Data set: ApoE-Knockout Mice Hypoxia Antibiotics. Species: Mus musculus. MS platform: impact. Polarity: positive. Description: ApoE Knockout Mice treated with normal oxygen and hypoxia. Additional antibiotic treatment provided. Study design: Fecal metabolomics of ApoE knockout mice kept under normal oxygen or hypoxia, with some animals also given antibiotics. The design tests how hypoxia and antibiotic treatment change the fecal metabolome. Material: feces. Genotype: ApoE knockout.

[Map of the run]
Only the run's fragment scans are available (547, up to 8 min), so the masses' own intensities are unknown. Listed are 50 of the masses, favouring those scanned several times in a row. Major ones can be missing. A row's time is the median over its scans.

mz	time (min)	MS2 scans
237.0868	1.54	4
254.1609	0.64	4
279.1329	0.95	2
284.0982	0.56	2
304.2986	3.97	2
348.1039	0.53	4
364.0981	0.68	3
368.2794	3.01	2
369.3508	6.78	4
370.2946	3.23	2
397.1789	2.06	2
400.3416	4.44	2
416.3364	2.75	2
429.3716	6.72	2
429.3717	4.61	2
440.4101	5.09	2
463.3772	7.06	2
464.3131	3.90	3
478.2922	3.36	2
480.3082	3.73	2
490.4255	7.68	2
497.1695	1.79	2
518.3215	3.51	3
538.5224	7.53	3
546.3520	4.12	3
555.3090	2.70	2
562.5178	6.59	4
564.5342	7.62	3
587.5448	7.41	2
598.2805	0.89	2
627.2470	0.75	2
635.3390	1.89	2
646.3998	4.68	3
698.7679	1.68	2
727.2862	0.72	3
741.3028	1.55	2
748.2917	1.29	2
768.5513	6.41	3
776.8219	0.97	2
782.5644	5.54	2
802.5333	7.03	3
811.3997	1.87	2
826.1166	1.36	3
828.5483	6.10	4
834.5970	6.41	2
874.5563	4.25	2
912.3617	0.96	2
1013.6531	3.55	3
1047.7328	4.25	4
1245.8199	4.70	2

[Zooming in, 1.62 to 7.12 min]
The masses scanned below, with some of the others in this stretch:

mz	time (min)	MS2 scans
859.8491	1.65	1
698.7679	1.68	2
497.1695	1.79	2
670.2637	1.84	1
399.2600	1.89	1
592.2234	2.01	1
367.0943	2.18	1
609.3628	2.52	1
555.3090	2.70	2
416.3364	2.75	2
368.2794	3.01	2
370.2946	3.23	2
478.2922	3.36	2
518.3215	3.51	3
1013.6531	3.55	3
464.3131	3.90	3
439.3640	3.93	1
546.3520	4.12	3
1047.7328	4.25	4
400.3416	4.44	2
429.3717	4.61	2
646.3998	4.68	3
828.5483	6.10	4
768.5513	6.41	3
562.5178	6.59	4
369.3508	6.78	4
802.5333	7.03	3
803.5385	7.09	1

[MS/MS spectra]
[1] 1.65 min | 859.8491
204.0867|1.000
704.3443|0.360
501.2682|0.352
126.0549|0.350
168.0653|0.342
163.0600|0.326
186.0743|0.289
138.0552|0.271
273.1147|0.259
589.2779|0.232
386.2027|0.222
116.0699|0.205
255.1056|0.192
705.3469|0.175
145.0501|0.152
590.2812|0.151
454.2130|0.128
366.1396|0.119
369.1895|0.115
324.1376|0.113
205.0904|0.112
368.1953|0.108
Fragments with one fitting formula: 138.0552 C7H8NO2+, 126.0549 C6H8NO2+, 116.0699 C5H10NO2+.

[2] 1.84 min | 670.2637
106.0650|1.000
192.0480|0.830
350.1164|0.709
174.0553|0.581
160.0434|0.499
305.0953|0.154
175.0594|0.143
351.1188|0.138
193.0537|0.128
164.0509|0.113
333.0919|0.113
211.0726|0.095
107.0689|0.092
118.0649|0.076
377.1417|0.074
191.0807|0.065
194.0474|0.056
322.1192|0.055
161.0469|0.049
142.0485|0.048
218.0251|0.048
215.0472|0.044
Fragments with one fitting formula: 118.0649 C8H8N+, 106.0650 C7H8N+.

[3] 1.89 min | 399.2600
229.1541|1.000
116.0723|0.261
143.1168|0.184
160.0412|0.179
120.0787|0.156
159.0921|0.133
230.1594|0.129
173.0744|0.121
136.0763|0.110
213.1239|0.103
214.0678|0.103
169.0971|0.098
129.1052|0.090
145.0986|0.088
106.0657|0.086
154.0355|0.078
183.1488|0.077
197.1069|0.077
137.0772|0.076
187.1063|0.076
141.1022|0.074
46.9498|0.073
Composition C19H35N4O5+; not identified further. (p = 0.95).
Peak assignments: 106.0657 C7H8N+; 136.0763 C8H10NO+; 141.1022 C7H13N2O+; 143.1168 C7H15N2O+; 159.0921 C10H11N2+; 169.0971 C8H13N2O2+; 183.1488 C10H19N2O+; 197.1069 C13H13N2+; 213.1239 C10H17N2O3+; 229.1541 C11H21N2O3+
Structure candidates for C19H34N4O5 [M+H]+, most likely first: 0.15 CCC(C)C(NC(=O)C1CCCN1C(=O)C(NC(=O)C(C)N)C(C)C)C(=O)O; 0.85 something else

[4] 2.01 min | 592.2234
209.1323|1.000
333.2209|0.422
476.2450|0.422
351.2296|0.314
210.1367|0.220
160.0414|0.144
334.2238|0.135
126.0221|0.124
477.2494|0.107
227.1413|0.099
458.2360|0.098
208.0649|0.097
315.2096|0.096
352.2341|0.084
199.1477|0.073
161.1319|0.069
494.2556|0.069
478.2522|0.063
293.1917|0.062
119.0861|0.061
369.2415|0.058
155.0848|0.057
Composition C26H42NO10S2+; not identified further. (p = 0.90). Class: Steroids and steroid derivatives.
Peak assignments: 119.0861 C9H11+; 126.0221 C2H8NO3S+; 155.0848 C12H11+; 161.1319 C12H17+; 199.1477 C15H19+; 209.1323 C16H17+; 293.1917 C18H29OS+; 315.2096 C24H27+; 333.2209 C24H29O+; 369.2415 C24H33O3+; 476.2450 C23H40O8S+•; 494.2556 C26H40NO6S+

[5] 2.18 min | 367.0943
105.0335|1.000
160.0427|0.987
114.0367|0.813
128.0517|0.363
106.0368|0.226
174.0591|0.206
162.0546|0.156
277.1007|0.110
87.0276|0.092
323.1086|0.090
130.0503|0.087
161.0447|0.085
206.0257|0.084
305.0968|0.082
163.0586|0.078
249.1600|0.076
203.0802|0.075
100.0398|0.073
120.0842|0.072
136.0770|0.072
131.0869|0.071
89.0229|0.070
Ion C16H19N2O6S+, likely [M+H]+ of C16H18N2O6S; structure open. (p = 0.93).
Peak assignments: 89.0229 C3H5O3+; 100.0398 C4H6NO2+; 105.0335 C7H5O+; 114.0367 C5H8NS+; 130.0503 C5H8NO3+; 160.0427 C6H10NO2S+; 162.0546 C9H8NO2+; 174.0591 C7H12NO2S+; 277.1007 C14H17N2O2S+
Structure candidates for C16H18N2O6S [M+H]+, most likely first: 0.15 CC1(C)SC(C(NC(=O)C(=O)c2ccccc2)C(=O)O)NC1C(=O)O (in silico); 0.05 CC1(C)SC(C(=O)C(NC(=O)c2ccccc2)C(=O)O)NC1C(=O)O (in silico); 0.80 something else

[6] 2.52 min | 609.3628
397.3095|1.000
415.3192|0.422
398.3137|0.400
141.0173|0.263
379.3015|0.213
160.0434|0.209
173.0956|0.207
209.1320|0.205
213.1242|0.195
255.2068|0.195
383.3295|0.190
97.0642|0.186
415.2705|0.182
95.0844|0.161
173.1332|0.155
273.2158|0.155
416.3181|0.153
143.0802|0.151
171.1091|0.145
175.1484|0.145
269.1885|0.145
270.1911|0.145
Composition C33H53O10+; not identified further. (p = 0.98). Class: Steroids and steroid derivatives.
Peak assignments: 97.0642 C6H9O+; 141.0173 C6H5O4+; 173.0956 C12H13O+; 173.1332 C13H17+; 175.1484 C13H19+; 209.1320 C16H17+; 269.1885 C19H25O+; 383.3295 C27H43O+; 397.3095 C27H41O2+; 415.2705 C22H39O7+; 415.3192 C27H43O3+

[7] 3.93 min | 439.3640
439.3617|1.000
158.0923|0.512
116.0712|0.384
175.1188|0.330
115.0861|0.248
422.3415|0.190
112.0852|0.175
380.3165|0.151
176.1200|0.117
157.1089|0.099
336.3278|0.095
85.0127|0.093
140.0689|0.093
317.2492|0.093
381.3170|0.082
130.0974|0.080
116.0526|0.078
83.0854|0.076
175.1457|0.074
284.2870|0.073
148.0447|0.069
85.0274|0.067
Tentatively the lipid FA 18:1 amide of arginine (C24H46N4O3, [M+H]+). (p = 0.59).
Peak assignments: 83.0854 C6H11+; 115.0861 C5H11N2O+; 116.0712 C5H10NO2+; 130.0974 C5H12N3O+; 140.0689 C5H8N4O+•; 157.1089 C6H13N4O+; 158.0923 C6H12N3O2+; 175.1188 C6H15N4O2+; 380.3165 C23H42NO3+; 439.3617 C24H47N4O3+ (precursor)

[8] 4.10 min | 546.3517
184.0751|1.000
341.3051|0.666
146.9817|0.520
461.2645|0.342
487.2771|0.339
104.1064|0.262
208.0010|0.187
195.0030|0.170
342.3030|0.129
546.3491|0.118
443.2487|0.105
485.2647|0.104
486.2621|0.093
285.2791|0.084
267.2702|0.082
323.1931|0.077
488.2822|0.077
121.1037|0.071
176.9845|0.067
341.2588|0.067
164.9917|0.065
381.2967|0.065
Composition C26H54NNaO7P+; not identified further. (p = 1.00). Class: Glycerophospholipids.
Peak assignments: 104.1064 C5H14NO+; 146.9817 C2H5NaO4P+; 164.9917 C2H7NaO5P+; 184.0751 C12H10NO+; 195.0030 C3H9NaO6P+; 285.2791 C18H37O2+; 341.3051 C21H41O3+; 381.2967 C21H42NaO4+; 461.2645 C21H43NaO7P+; 487.2771 C23H45NaO7P+; 546.3491 C26H54NNaO7P+ (precursor)

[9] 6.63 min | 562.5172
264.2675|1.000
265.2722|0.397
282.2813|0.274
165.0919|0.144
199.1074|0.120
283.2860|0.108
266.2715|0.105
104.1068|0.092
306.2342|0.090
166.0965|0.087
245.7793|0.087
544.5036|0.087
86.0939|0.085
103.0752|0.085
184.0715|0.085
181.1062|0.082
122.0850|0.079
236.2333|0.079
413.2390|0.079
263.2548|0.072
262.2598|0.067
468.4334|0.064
Lipid Cer 36:3;O2 (C36H67NO3, [M+H]+); chains and positions are not fixed. (p = 1.00).
Peak assignments: 103.0752 C5H11O2+; 104.1068 C5H14NO+; 264.2675 C18H34N+

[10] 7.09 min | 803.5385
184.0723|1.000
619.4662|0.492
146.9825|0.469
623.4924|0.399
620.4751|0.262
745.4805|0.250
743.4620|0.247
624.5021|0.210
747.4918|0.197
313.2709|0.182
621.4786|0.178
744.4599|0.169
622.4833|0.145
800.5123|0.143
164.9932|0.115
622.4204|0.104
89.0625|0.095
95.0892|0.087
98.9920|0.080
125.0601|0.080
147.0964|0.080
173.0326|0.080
Probably PC 38:8, C46H76NO8P, as [M+H]+. What was isolated is the M+1 isotope of that ion. (p = 0.78)

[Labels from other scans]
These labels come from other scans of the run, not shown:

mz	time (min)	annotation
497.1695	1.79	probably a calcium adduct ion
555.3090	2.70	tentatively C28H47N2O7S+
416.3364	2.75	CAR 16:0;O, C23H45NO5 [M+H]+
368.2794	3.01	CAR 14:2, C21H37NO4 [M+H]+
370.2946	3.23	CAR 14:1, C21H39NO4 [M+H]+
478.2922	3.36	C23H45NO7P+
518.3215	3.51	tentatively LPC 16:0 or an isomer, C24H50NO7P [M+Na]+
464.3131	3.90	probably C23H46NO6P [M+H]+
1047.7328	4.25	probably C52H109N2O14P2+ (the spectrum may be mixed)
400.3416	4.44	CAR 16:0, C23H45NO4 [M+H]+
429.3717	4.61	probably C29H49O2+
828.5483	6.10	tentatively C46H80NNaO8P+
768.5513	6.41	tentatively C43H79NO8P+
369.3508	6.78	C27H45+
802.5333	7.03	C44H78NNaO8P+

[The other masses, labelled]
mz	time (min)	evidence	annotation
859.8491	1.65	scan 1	unassigned
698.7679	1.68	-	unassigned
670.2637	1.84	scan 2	unassigned
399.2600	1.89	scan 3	C19H35N4O5+
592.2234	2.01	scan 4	C26H42NO10S2+
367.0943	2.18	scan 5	probably C16H18N2O6S [M+H]+
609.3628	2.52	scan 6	C33H53O10+
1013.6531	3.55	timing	probably [2M+Na]+ of the molecule that gives 518.3215 (tentatively LPC 16:0 or an isomer)
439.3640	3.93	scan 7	tentatively FA 18:1 amide of arginine, C24H46N4O3 [M+H]+
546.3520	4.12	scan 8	C26H54NNaO7P+
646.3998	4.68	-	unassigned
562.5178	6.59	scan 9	Cer 36:3;O2, C36H67NO3 [M+H]+
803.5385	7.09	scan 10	perhaps an isotope peak of C46H77NO8P+

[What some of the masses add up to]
- At 3.51 min, 2 masses probably come from one molecule, tentatively LPC 16:0 or an isomer (C24H50NO7P): 518.3215 [M+Na]+ and 1013.6531 [2M+Na]+.